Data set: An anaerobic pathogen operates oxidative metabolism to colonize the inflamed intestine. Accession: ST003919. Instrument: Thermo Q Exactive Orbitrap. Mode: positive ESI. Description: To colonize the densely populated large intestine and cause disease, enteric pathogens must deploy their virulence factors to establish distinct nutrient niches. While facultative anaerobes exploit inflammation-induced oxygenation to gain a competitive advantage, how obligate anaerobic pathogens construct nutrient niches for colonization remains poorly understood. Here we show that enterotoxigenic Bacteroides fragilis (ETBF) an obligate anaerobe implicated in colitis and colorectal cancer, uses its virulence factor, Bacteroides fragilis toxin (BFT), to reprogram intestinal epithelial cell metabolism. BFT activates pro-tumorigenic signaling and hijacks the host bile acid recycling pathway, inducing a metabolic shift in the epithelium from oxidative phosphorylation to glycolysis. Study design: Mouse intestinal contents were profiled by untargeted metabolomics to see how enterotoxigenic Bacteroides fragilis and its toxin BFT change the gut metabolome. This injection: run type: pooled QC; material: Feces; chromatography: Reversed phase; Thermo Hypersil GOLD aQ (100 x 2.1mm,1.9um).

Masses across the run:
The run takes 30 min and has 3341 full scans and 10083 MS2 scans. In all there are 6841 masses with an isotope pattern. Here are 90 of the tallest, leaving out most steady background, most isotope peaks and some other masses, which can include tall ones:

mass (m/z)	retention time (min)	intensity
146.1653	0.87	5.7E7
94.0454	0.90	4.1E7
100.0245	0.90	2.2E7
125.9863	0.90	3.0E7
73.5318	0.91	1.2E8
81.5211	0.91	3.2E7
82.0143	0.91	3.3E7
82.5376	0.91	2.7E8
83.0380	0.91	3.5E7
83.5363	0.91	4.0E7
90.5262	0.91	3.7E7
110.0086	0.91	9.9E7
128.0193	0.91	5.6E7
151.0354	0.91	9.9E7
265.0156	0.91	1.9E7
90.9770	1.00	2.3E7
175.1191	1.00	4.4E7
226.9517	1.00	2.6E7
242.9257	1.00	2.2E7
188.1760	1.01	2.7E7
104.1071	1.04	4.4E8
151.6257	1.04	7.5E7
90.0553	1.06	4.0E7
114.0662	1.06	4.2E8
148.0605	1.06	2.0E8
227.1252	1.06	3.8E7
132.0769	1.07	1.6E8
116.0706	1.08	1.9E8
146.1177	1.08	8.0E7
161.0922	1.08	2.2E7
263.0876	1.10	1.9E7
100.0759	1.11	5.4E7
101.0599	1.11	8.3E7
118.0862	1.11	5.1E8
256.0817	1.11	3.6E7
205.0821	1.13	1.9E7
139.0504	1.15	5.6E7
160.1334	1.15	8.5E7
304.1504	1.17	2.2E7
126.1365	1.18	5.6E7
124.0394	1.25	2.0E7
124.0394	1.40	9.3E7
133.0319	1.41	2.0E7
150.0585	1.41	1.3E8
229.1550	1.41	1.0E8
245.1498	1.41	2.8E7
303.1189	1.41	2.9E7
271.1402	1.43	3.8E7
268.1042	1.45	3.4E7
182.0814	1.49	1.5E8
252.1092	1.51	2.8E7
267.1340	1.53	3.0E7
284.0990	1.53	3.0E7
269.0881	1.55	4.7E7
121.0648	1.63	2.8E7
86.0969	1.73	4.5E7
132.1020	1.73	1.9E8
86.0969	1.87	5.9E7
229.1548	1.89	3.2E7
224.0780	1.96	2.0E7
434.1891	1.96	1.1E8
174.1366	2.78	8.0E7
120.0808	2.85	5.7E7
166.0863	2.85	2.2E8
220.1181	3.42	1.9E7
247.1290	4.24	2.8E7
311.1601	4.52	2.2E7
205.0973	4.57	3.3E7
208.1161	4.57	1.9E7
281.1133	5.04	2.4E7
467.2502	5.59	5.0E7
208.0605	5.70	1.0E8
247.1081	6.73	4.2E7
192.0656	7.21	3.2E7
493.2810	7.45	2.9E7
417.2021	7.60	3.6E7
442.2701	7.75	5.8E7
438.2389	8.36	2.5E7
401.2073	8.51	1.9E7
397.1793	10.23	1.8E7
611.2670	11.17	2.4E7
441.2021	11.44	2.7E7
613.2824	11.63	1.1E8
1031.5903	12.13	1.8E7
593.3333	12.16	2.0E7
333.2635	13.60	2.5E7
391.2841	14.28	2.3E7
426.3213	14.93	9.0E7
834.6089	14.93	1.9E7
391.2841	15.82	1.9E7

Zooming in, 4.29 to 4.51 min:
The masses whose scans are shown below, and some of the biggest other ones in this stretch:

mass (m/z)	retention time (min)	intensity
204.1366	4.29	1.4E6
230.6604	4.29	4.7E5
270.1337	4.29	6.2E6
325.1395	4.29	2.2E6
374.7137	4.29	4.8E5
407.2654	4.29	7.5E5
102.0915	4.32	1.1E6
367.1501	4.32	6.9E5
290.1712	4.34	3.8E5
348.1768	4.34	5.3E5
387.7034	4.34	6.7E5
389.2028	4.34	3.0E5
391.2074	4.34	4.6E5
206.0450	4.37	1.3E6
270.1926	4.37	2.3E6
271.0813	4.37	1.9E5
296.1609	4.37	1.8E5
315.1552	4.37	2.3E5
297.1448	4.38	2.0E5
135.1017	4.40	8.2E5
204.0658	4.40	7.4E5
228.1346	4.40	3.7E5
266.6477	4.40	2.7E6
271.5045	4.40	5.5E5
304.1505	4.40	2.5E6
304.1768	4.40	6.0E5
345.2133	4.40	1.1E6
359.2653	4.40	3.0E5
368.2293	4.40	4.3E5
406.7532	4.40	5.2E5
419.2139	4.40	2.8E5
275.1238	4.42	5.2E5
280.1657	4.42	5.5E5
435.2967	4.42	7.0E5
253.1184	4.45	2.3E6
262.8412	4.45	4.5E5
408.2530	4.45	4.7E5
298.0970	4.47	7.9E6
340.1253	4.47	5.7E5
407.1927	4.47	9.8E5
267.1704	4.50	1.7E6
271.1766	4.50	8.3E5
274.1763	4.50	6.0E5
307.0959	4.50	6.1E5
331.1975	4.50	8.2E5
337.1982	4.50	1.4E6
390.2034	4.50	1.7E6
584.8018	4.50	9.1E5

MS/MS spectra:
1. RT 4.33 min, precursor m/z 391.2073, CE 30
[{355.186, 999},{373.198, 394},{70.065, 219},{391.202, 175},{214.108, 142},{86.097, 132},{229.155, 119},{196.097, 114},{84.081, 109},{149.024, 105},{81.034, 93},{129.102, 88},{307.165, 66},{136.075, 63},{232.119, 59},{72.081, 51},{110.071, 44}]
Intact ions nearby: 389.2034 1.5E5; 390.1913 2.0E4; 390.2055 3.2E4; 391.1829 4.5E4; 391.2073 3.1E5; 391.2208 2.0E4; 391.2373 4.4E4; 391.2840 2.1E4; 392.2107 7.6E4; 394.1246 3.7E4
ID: C17H31N2O8+; most likely C17H30N2O8 as [M+H]+. No structure assigned. (p = 0.96). Class: Carboxylic acids and derivatives.
Structure candidates for C17H30N2O8 [M+H]+, most likely first: CC(C)CC(NC(=O)C1CCCN1CC(=O)C(O)C(O)C(O)CO)C(=O)O (in silico) 6%; CCC(C)C(NC(=O)C1CCCN1CC(=O)C(O)C(O)C(O)CO)C(=O)O (in silico) 5%; something else 89%
Peaks: 70.065: C4H8N+; 72.081: C4H10N+; 81.034: C5H5O+; 84.081: C5H10N+; 86.097: C5H12N+; 129.102: C6H13N2O+; 136.075: C8H10NO+; 149.024: C8H5O3+; 196.097: C10H14NO3+; 214.108: C10H16NO4+; 229.155: C11H21N2O3+; 232.119: C10H18NO5+; 307.165: C16H23N2O4+; 355.186: C17H27N2O6+; 373.198: C17H29N2O7+

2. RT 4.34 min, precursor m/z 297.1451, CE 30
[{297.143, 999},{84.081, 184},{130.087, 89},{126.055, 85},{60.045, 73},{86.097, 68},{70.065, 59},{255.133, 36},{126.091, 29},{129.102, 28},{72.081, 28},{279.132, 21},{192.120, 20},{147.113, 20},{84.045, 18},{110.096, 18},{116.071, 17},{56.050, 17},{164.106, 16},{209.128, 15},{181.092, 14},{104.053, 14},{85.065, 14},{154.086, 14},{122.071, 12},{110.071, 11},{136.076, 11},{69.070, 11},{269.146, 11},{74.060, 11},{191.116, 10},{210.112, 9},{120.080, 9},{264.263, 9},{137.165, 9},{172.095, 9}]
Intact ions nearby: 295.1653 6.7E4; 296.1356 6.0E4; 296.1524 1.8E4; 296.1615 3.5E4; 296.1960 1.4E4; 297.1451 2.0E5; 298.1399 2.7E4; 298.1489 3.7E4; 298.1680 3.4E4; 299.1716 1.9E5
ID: C14H21N2O5+; most likely C14H20N2O5 as [M+H]+. No structure assigned. (p = 0.88). Class: Carboxylic acids and derivatives.
Structure candidates, most likely first: CC(=O)NC(CCCCn1ccc(=O)c(O)c1C)C(=O)O as [M+H]+ (in silico) 7%; CC(=O)NC(CCCC[n+]1cc(O)cc(CO)c1)C(=O)O as [M]+ 6%; CC(=O)NC(CCCCn1cc(O)c(=O)cc1C)C(=O)O as [M+H]+ (in silico) 5%; something else 82%
Peaks: 56.050: C3H6N+; 60.045: C2H6NO+; 69.070: C5H9+; 70.065: C4H8N+; 72.081: C4H10N+; 74.060: C3H8NO+; 84.045: C4H6NO+; 84.081: C5H10N+; 85.065: C5H9O+; 86.097: C5H12N+; 110.096: C7H12N+; 116.071: C5H10NO2+; 120.080: C8H10N+; 126.055: C6H8NO2+; 126.091: C7H12NO+; 129.102: C6H13N2O+; 130.087: C6H12NO2+; 136.076: C8H10NO+; 147.113: C6H15N2O2+; 154.086: C8H12NO2+; 164.106: C10H14NO+; 209.128: C11H17N2O2+; 210.112: C11H16NO3+; 297.143: C14H21N2O5+ precursor

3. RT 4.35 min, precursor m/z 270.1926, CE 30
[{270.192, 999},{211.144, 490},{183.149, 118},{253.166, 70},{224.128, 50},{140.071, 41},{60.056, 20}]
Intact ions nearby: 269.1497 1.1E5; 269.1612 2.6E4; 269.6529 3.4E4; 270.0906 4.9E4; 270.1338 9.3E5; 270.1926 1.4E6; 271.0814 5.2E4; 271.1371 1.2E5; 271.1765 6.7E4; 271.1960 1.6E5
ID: C12H24N5O2+; most likely C12H23N5O2 as [M+H]+. No structure assigned. (p = 0.96). Class: Carboxylic acids and derivatives.
Structure candidates for C12H23N5O2 [M+H]+, most likely first: cyclo(L-Leu-Arg), CC(C)CC1NC(=O)C(CCCNC(=N)N)NC1=O 44%; CCC(C)C1NC(=O)C(CCCNC(=N)N)NC1=O (in silico) 7%; something else 49%
Peaks: 140.071: C7H10NO2+; 183.149: C10H19N2O+; 211.144: C11H19N2O2+; 253.166: C12H21N4O2+; 270.192: C12H24N5O2+ precursor

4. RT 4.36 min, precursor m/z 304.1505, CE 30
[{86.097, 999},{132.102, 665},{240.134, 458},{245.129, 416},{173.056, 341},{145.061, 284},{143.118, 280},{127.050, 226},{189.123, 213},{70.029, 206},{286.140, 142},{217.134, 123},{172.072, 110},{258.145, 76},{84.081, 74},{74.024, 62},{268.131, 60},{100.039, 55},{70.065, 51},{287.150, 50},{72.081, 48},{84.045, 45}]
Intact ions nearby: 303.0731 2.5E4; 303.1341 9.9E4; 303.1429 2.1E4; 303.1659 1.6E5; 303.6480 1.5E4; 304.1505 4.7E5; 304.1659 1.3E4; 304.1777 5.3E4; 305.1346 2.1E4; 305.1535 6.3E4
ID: C12H22N3O6+; most likely C12H21N3O6 as [M+H]+. No structure assigned. (p = 0.98). Class: Polypeptides.
Structure candidates for C12H21N3O6 [M+H]+, most likely first: Asp-Gly-Leu, CC(C)CC(NC(=O)CNC(=O)C(N)CC(=O)O)C(=O)O 16%; Asp-Gly-Ile, CCC(C)C(NC(=O)CNC(=O)C(N)CC(=O)O)C(=O)O 9%; something else 75%
Peaks: 70.029: C3H4NO+; 70.065: C4H8N+; 72.081: C4H10N+; 74.024: C2H4NO2+; 84.045: C4H6NO+; 84.081: C5H10N+; 86.097: C5H12N+; 100.039: C4H6NO2+; 127.050: C5H7N2O2+; 132.102: C6H14NO2+; 143.118: C7H15N2O+; 145.061: C5H9N2O3+; 172.072: C6H10N3O3+; 173.056: C6H9N2O4+; 189.123: C8H17N2O3+; 240.134: C11H18N3O3+; 258.145: C11H20N3O4+; 286.140: C12H20N3O5+

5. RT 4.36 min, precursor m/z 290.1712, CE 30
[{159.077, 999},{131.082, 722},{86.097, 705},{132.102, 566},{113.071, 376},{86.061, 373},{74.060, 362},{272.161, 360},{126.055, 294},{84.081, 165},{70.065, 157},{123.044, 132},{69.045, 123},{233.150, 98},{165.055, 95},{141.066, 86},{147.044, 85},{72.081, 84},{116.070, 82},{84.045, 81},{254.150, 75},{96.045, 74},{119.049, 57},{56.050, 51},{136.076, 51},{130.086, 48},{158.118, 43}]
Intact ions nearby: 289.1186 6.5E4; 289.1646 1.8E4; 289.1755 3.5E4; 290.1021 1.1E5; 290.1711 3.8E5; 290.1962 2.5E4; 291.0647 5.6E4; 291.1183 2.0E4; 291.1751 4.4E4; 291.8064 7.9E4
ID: C12H24N3O5+; most likely C12H23N3O5 as [M+H]+. No structure assigned. (p = 0.97). Class: Carboxylic acids and derivatives.
Structure candidates for C12H23N3O5 [M+H]+, most likely first: Gly-Thr-Leu, CC(C)CC(NC(=O)C(NC(=O)CN)C(C)O)C(=O)O 12%; Ser-Ala-Leu, CC(C)CC(NC(=O)C(C)NC(=O)C(N)CO)C(=O)O 3%; something else 85%
Peaks: 56.050: C3H6N+; 69.045: C3H5N2+; 70.065: C4H8N+; 72.081: C4H10N+; 74.060: C3H8NO+; 84.045: C4H6NO+; 84.081: C5H10N+; 86.061: C4H8NO+; 86.097: C5H12N+; 96.045: C5H6NO+; 113.071: C5H9N2O+; 116.070: C5H10NO2+; 119.049: C8H7O+; 123.044: C7H7O2+; 126.055: C6H8NO2+; 130.086: C6H12NO2+; 131.082: C5H11N2O2+; 132.102: C6H14NO2+; 136.076: C8H10NO+; 141.066: C6H9N2O2+; 147.044: C9H7O2+; 158.118: C8H16NO2+; 159.077: C6H11N2O3+; 165.055: C9H9O3+; 233.150: C10H21N2O4+; 254.150: C12H20N3O3+; 272.161: C12H22N3O4+

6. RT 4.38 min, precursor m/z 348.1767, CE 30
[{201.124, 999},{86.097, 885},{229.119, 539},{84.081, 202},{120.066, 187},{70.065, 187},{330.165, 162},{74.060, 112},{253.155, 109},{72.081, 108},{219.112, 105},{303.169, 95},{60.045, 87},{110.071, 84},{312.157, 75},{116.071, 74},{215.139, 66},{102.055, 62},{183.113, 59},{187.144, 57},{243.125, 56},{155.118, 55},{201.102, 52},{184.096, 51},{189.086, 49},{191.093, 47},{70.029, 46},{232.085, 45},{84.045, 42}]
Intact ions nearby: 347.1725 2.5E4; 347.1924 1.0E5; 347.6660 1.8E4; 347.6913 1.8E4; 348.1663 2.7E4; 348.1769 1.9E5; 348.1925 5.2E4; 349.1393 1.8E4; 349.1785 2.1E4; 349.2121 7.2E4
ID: C14H26N3O7+; most likely C14H25N3O7 as [M+H]+. No structure assigned. (p = 0.97). Class: Polypeptides.
Peaks: 60.045: C2H6NO+; 70.029: C3H4NO+; 70.065: C4H8N+; 72.081: C4H10N+; 74.060: C3H8NO+; 84.045: C4H6NO+; 84.081: C5H10N+; 86.097: C5H12N+; 102.055: C4H8NO2+; 110.071: C5H8N3+; 116.071: C5H10NO2+; 120.066: C4H10NO3+; 155.118: C8H15N2O+; 183.113: C9H15N2O2+; 184.096: C9H14NO3+; 187.144: C9H19N2O2+; 189.086: C7H13N2O4+; 201.102: C12H13N2O+; 201.124: C9H17N2O3+; 215.139: C10H19N2O3+; 219.112: C12H15N2O2+; 229.119: C10H17N2O4+; 253.155: C13H21N2O3+; 312.157: C14H22N3O5+

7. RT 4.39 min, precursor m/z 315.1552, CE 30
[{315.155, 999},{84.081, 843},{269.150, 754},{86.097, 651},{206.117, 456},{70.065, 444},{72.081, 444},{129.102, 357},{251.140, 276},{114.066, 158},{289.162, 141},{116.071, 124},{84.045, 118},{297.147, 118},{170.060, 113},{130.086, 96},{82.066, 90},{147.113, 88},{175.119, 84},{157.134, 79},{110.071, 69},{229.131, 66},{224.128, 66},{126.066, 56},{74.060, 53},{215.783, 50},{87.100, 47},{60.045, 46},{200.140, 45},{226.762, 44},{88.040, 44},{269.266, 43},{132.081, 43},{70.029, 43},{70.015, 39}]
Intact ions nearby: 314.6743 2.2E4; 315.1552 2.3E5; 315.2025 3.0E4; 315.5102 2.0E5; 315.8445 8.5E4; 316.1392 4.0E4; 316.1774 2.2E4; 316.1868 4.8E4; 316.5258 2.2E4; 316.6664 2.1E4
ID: Best ion formula, uncertain: C14H23N2O6+. (p = 0.65) The spectrum may be mixed.
Peaks: 60.045: C2H6NO+; 70.029: C3H4NO+; 70.065: C4H8N+; 72.081: C4H10N+; 74.060: C3H8NO+; 82.066: C5H8N+; 84.045: C4H6NO+; 84.081: C5H10N+; 86.097: C5H12N+; 88.040: C3H6NO2+; 116.071: C5H10NO2+; 129.102: C6H13N2O+; 130.086: C6H12NO2+; 132.081: C9H10N+; 147.113: C6H15N2O2+; 157.134: C8H17N2O+; 170.060: C11H8NO+; 206.117: C12H16NO2+; 224.128: C12H18NO3+; 251.140: C13H19N2O3+; 269.150: C13H21N2O4+; 315.155: C14H23N2O6+ precursor

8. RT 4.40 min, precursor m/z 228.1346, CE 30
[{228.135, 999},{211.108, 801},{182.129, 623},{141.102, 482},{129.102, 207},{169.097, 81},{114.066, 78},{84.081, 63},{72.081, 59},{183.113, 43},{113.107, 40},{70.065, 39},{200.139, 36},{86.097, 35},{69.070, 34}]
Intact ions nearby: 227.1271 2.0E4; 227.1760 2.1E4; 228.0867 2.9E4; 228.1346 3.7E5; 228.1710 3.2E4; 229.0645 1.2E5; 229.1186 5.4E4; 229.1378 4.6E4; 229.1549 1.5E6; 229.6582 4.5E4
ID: Best ion formula, uncertain: C10H18N3O3+. (p = 0.81). Class: Carboxylic acids and derivatives.
Peaks: 69.070: C5H9+; 70.065: C4H8N+; 72.081: C4H10N+; 84.081: C5H10N+; 86.097: C5H12N+; 113.107: C6H13N2+; 114.066: C4H8N3O+; 129.102: C6H13N2O+; 141.102: C7H13N2O+; 169.097: C8H13N2O2+; 182.129: C9H16N3O+; 183.113: C9H15N2O2+; 200.139: C9H18N3O2+; 211.108: C10H15N2O3+; 228.135: C10H18N3O3+ precursor

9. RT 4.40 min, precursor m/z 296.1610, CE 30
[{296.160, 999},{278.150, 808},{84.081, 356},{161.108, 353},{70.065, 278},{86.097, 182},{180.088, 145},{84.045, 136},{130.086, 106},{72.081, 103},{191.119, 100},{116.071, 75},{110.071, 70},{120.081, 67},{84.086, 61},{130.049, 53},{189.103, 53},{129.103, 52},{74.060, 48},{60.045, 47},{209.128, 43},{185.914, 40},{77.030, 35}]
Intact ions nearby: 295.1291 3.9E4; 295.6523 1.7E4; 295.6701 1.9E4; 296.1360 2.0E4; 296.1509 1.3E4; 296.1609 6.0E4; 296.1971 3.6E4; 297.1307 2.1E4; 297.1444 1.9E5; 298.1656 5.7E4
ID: Best ion formula, uncertain: C14H22N3O4+. (p = 0.69) The spectrum may be mixed.
Peaks: 60.045: C2H6NO+; 70.065: C4H8N+; 72.081: C4H10N+; 74.060: C3H8NO+; 84.045: C4H6NO+; 84.081: C5H10N+; 86.097: C5H12N+; 110.071: C5H8N3+; 116.071: C5H10NO2+; 120.081: C8H10N+; 129.103: C6H13N2O+; 130.049: C5H8NO3+; 130.086: C6H12NO2+; 161.108: C10H13N2+; 189.103: C11H13N2O+; 191.119: C11H15N2O+; 209.128: C11H17N2O2+; 278.150: C14H20N3O3+; 296.160: C14H22N3O4+ precursor

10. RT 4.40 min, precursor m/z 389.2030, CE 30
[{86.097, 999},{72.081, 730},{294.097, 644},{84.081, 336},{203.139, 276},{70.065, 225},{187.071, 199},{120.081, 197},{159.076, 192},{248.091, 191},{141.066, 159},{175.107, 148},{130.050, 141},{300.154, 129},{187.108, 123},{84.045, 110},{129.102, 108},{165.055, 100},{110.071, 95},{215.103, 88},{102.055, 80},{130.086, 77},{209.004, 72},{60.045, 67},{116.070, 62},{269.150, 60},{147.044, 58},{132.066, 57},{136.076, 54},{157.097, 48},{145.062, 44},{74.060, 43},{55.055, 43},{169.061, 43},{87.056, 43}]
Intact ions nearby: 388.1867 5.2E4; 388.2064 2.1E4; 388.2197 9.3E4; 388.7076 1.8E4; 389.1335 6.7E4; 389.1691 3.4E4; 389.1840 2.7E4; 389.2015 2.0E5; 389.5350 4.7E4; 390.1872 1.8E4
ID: C16H29N4O7+; most likely C16H28N4O7 as [M+H]+. No structure assigned. (p = 0.95).
Peaks: 55.055: C4H7+; 60.045: C2H6NO+; 70.065: C4H8N+; 72.081: C4H10N+; 74.060: C3H8NO+; 84.045: C4H6NO+; 84.081: C5H10N+; 86.097: C5H12N+; 87.056: C3H7N2O+; 102.055: C4H8NO2+; 110.071: C5H8N3+; 116.070: C5H10NO2+; 120.081: C8H10N+; 129.102: C6H13N2O+; 130.050: C5H8NO3+; 130.086: C6H12NO2+; 132.066: C5H10NO3+; 136.076: C8H10NO+; 141.066: C6H9N2O2+; 145.062: C5H9N2O3+; 147.044: C9H7O2+; 157.097: C7H13N2O2+; 159.076: C6H11N2O3+; 165.055: C9H9O3+; 169.061: C7H9N2O3+; 175.107: C7H15N2O3+; 187.071: C7H11N2O4+; 187.108: C8H15N2O3+; 203.139: C9H19N2O3+; 215.103: C9H15N2O4+; 248.091: C13H14NO4+; 269.150: C13H21N2O4+

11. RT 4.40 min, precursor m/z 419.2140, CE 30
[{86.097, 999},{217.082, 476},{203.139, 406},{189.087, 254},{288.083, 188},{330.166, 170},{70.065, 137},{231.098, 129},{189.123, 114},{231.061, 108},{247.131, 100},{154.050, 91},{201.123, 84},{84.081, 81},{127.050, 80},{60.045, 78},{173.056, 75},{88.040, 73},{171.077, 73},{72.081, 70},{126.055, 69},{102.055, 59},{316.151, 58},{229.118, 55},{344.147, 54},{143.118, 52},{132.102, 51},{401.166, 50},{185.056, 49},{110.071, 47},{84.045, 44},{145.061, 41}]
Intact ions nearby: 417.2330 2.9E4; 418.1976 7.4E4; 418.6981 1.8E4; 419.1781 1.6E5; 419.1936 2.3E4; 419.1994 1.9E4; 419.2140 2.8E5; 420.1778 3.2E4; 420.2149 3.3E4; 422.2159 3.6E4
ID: C17H31N4O8+; most likely C17H30N4O8 as [M+H]+. No structure assigned. (p = 0.92).
Peaks: 60.045: C2H6NO+; 70.065: C4H8N+; 72.081: C4H10N+; 84.045: C4H6NO+; 84.081: C5H10N+; 86.097: C5H12N+; 88.040: C3H6NO2+; 102.055: C4H8NO2+; 110.071: C5H8N3+; 126.055: C6H8NO2+; 127.050: C5H7N2O2+; 132.102: C6H14NO2+; 143.118: C7H15N2O+; 145.061: C5H9N2O3+; 154.050: C7H8NO3+; 171.077: C7H11N2O3+; 173.056: C6H9N2O4+; 185.056: C7H9N2O4+; 189.087: C7H13N2O4+; 189.123: C8H17N2O3+; 201.123: C9H17N2O3+; 203.139: C9H19N2O3+; 217.082: C8H13N2O5+; 229.118: C10H17N2O4+; 231.061: C8H11N2O6+; 231.098: C9H15N2O5+; 288.083: C10H14N3O7+; 316.151: C13H22N3O6+; 330.166: C14H24N3O6+

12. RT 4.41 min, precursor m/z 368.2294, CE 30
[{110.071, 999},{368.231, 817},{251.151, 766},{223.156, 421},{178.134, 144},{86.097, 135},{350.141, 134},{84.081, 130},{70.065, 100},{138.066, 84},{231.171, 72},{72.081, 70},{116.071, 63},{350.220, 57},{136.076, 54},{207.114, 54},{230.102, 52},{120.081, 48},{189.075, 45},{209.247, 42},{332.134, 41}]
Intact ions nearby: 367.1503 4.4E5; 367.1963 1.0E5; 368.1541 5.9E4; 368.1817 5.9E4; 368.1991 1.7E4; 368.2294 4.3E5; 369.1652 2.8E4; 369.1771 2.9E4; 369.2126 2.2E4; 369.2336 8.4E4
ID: [M+H]+ of C17H29N5O4; a weak lead is CC(C)CC(NC(=O)C(N)Cc1cnc[nH]1)C(=O)NC(C(=O)O)C(C)C or something close to it. (p = 0.51).
Peaks: 70.065: C4H8N+; 72.081: C4H10N+; 84.081: C5H10N+; 86.097: C5H12N+; 110.071: C5H8N3+; 116.071: C5H10NO2+; 120.081: C8H10N+; 136.076: C8H10NO+; 138.066: C6H8N3O+; 178.134: C10H16N3+; 207.114: C11H15N2O2+; 223.156: C11H19N4O+; 231.171: C11H23N2O3+; 251.151: C12H19N4O2+; 368.231: C17H30N5O4+ precursor

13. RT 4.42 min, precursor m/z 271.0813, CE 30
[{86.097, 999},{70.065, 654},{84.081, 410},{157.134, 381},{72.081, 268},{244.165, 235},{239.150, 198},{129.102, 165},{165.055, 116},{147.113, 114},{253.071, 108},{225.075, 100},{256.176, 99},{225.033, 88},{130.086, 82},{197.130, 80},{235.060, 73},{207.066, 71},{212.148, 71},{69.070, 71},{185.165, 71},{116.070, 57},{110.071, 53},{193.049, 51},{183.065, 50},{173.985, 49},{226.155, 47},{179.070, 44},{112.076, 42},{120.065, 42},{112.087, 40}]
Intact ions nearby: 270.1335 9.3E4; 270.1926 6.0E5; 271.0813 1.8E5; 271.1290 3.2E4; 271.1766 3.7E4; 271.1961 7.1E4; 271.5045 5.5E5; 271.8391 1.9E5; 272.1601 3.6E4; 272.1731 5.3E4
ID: Low-mass fragments fit 110.071 C5H8N3+, 84.081 C5H10N+, 70.065 C4H8N+, 69.070 C5H9+. Possible markers: 84.081 (lysine or pipecolate immonium), 70.065 (proline immonium). The spectrum may be mixed.

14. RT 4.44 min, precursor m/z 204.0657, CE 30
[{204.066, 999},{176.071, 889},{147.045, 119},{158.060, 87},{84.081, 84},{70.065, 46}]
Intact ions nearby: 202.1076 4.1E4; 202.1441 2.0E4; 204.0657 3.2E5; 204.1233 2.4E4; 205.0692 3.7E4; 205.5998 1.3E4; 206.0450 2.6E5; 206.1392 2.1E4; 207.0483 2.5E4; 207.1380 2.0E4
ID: C11H10NO3+; most likely C11H9NO3 as [M+H]+. No structure assigned. (p = 0.95). Class: Quinolines and derivatives.
Peaks: 147.045: C9H7O2+; 158.060: C10H8NO+; 176.071: C10H10NO2+; 204.066: C11H10NO3+ precursor

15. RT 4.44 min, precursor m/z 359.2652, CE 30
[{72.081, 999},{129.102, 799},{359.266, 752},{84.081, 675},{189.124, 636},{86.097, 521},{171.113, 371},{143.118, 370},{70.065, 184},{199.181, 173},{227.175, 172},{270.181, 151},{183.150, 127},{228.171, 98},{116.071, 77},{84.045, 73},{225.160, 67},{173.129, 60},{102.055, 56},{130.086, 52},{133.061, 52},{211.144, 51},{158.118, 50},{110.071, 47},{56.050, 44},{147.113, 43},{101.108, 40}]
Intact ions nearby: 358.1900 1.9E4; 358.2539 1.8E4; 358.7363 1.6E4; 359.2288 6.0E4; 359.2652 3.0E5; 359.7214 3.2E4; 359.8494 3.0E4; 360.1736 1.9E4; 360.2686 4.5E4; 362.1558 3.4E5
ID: Best ion formula, uncertain: C17H35N4O4+. (p = 0.82).
Structure candidates for C17H34N4O4 [M+H]+, most likely first: Lys-Val-Leu, CC(C)CC(NC(=O)C(NC(=O)C(N)CCCCN)C(C)C)C(=O)O 9%; Lys-Val-Ile, CCC(C)C(NC(=O)C(NC(=O)C(N)CCCCN)C(C)C)C(=O)O 8%; valylisoleucyllysine, CCC(C)C(NC(=O)C(N)C(C)C)C(=O)NC(CCCCN)C(=O)O 4%; Lys-Ile-Val, CCC(C)C(NC(=O)C(N)CCCCN)C(=O)NC(C(=O)O)C(C)C 4%; VLK, CC(C)CC(NC(=O)C(N)C(C)C)C(=O)NC(CCCCN)C(=O)O 3%; something else 72%
Peaks: 56.050: C3H6N+; 70.065: C4H8N+; 72.081: C4H10N+; 84.045: C4H6NO+; 84.081: C5H10N+; 86.097: C5H12N+; 101.108: C5H13N2+; 102.055: C4H8NO2+; 110.071: C5H8N3+; 116.071: C5H10NO2+; 129.102: C6H13N2O+; 130.086: C6H12NO2+; 133.061: C4H9N2O3+; 143.118: C7H15N2O+; 147.113: C6H15N2O2+; 158.118: C8H16NO2+; 171.113: C8H15N2O2+; 173.129: C8H17N2O2+; 183.150: C10H19N2O+; 189.124: C8H17N2O3+; 199.181: C11H23N2O+; 211.144: C11H19N2O2+; 225.160: C12H21N2O2+; 227.175: C12H23N2O2+; 228.171: C11H22N3O2+; 270.181: C13H24N3O3+; 359.266: C17H35N4O4+ precursor

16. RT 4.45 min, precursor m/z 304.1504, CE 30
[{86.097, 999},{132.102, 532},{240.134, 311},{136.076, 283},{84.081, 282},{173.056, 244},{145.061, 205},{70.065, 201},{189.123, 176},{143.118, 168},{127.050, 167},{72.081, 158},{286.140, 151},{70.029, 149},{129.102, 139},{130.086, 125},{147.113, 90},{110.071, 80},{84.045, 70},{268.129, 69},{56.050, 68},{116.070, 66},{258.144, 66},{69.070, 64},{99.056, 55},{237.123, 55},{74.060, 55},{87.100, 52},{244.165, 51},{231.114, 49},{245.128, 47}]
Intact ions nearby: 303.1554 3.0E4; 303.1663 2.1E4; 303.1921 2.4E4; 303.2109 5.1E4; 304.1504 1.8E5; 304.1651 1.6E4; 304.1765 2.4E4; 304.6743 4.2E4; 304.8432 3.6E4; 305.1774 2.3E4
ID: C12H22N3O6+; most likely C12H21N3O6 as [M+H]+. No structure assigned. (p = 0.97).
Peaks: 56.050: C3H6N+; 69.070: C5H9+; 70.029: C3H4NO+; 70.065: C4H8N+; 72.081: C4H10N+; 74.060: C3H8NO+; 84.045: C4H6NO+; 84.081: C5H10N+; 86.097: C5H12N+; 99.056: C4H7N2O+; 110.071: C5H8N3+; 116.070: C5H10NO2+; 127.050: C5H7N2O2+; 129.102: C6H13N2O+; 130.086: C6H12NO2+; 132.102: C6H14NO2+; 136.076: C8H10NO+; 143.118: C7H15N2O+; 145.061: C5H9N2O3+; 147.113: C6H15N2O2+; 173.056: C6H9N2O4+; 189.123: C8H17N2O3+; 240.134: C11H18N3O3+; 268.129: C12H18N3O4+; 286.140: C12H20N3O5+

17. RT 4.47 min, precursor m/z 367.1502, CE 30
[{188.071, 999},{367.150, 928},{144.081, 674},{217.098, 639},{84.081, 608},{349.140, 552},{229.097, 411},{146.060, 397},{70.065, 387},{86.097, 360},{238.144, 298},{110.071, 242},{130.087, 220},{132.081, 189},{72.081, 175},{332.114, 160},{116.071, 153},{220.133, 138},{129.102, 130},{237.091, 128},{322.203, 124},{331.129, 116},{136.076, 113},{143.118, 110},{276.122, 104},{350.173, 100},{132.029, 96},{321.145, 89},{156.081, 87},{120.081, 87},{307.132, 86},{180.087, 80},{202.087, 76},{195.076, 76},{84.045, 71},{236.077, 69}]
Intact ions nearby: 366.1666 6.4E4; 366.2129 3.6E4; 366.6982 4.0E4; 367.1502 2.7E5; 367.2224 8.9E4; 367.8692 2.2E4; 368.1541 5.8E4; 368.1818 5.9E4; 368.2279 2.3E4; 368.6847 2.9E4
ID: [M+H]+ of C17H22N2O7; a weak lead is N-(1-Deoxy-1-fructosyl)tryptophan, O=C(O)C(Cc1c[nH]c2ccccc12)NCC1(O)OC(CO)C(O)C1O or something close to it. (p = 0.50).
Structure candidates for C17H22N2O7 [M+H]+, most likely first: N-(1-Deoxy-1-fructosyl)tryptophan, O=C(O)C(Cc1c[nH]c2ccccc12)NCC1(O)OC(CO)C(O)C1O 18%; something else 82%
Peaks: 70.065: C4H8N+; 72.081: C4H10N+; 84.045: C4H6NO+; 84.081: C5H10N+; 86.097: C5H12N+; 116.071: C5H10NO2+; 120.081: C8H10N+; 129.102: C6H13N2O+; 130.087: C6H12NO2+; 132.029: C4H6NO4+; 132.081: C9H10N+; 136.076: C8H10NO+; 143.118: C7H15N2O+; 144.081: C10H10N+; 146.060: C9H8NO+; 156.081: C11H10N+; 180.087: C6H14NO5+; 188.071: C11H10NO2+; 195.076: C9H11N2O3+; 202.087: C12H12NO2+; 217.098: C12H13N2O2+; 220.133: C13H18NO2+; 229.097: C13H13N2O2+; 236.077: C8H14NO7+; 237.091: C16H13O2+; 238.144: C13H20NO3+; 321.145: C16H21N2O5+; 331.129: C17H19N2O5+; 332.114: C17H18NO6+; 349.140: C17H21N2O6+; 367.150: C17H23N2O7+ precursor

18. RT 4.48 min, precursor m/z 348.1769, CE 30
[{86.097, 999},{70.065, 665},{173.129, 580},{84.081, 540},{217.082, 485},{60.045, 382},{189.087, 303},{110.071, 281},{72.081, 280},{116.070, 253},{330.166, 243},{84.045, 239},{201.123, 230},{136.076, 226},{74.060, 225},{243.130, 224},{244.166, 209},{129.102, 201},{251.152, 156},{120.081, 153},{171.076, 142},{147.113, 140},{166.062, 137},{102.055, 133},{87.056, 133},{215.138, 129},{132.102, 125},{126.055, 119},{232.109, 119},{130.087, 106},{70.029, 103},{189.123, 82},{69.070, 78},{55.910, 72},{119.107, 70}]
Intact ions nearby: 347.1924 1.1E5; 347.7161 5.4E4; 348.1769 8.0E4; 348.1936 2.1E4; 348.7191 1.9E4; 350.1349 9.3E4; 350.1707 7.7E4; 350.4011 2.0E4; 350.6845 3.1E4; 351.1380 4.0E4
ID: [M+H]+ of C14H25N3O7; a weak lead is Ser-Leu-Glu, CC(C)CC(NC(=O)C(N)CO)C(=O)NC(CCC(=O)O)C(=O)O or something close to it. (p = 0.51) The spectrum may be mixed.
Peaks: 60.045: C2H6NO+; 69.070: C5H9+; 70.029: C3H4NO+; 70.065: C4H8N+; 72.081: C4H10N+; 74.060: C3H8NO+; 84.045: C4H6NO+; 84.081: C5H10N+; 86.097: C5H12N+; 87.056: C3H7N2O+; 102.055: C4H8NO2+; 110.071: C5H8N3+; 116.070: C5H10NO2+; 119.107: C6H15O2+; 120.081: C8H10N+; 126.055: C6H8NO2+; 129.102: C6H13N2O+; 130.087: C6H12NO2+; 132.102: C6H14NO2+; 136.076: C8H10NO+; 147.113: C6H15N2O2+; 166.062: C7H8N3O2+; 171.076: C7H11N2O3+; 173.129: C8H17N2O2+; 189.087: C7H13N2O4+; 189.123: C8H17N2O3+; 201.123: C9H17N2O3+; 217.082: C8H13N2O5+; 232.109: C12H14N3O2+; 244.166: C11H22N3O3+; 330.166: C14H24N3O6+

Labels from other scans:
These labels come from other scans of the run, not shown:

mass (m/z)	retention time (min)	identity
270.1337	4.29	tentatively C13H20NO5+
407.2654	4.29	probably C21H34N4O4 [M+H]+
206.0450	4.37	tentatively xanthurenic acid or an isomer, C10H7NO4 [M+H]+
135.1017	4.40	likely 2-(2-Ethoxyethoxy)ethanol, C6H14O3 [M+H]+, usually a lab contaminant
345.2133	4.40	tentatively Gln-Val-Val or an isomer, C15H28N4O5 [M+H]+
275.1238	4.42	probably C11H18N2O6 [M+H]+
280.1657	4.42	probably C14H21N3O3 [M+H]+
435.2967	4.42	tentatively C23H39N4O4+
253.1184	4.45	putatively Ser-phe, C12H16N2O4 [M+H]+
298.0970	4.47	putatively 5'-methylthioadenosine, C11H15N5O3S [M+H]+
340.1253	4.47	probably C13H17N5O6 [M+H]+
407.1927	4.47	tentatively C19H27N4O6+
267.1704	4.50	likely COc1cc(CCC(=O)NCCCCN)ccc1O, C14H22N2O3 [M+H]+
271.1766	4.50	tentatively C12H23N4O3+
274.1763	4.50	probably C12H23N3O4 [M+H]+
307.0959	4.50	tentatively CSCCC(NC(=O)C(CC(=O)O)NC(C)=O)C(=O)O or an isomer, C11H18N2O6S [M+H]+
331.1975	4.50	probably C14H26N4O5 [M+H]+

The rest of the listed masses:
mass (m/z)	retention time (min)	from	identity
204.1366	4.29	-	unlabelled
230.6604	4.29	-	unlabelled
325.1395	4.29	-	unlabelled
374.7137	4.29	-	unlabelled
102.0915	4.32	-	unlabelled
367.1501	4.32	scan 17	tentatively N-(1-Deoxy-1-fructosyl)tryptophan or an isomer, C17H22N2O7 [M+H]+
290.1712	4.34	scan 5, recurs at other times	probably C12H23N3O5 [M+H]+ (perhaps background, or a peak's tail)
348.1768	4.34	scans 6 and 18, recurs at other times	tentatively Ser-Leu-Glu or an isomer, C14H25N3O7 [M+H]+ (the spectrum may be mixed) (perhaps background, or a peak's tail)
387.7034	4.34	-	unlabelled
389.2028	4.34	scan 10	probably C16H28N4O7 [M+H]+
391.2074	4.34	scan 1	probably C17H30N2O8 [M+H]+
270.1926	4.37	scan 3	probably C12H23N5O2 [M+H]+
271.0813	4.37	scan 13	unlabelled
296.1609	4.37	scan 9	tentatively C14H22N3O4+ (the spectrum may be mixed)
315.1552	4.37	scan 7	tentatively C14H23N2O6+ (the spectrum may be mixed)
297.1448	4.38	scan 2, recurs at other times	probably C14H20N2O5 [M+H]+ (perhaps background, or a peak's tail)
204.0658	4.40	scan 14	probably C11H9NO3 [M+H]+
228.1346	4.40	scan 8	tentatively C10H18N3O3+
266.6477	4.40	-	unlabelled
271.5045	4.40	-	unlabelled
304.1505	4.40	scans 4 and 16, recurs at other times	probably C12H21N3O6 [M+H]+ (perhaps background, or a peak's tail)
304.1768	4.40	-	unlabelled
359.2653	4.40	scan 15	tentatively C17H35N4O4+
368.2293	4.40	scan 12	tentatively CC(C)CC(NC(=O)C(N)Cc1cnc[nH]1)C(=O)NC(C(=O)O)C(C)C or an isomer, C17H29N5O4 [M+H]+
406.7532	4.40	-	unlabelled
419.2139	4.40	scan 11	probably C17H30N4O8 [M+H]+
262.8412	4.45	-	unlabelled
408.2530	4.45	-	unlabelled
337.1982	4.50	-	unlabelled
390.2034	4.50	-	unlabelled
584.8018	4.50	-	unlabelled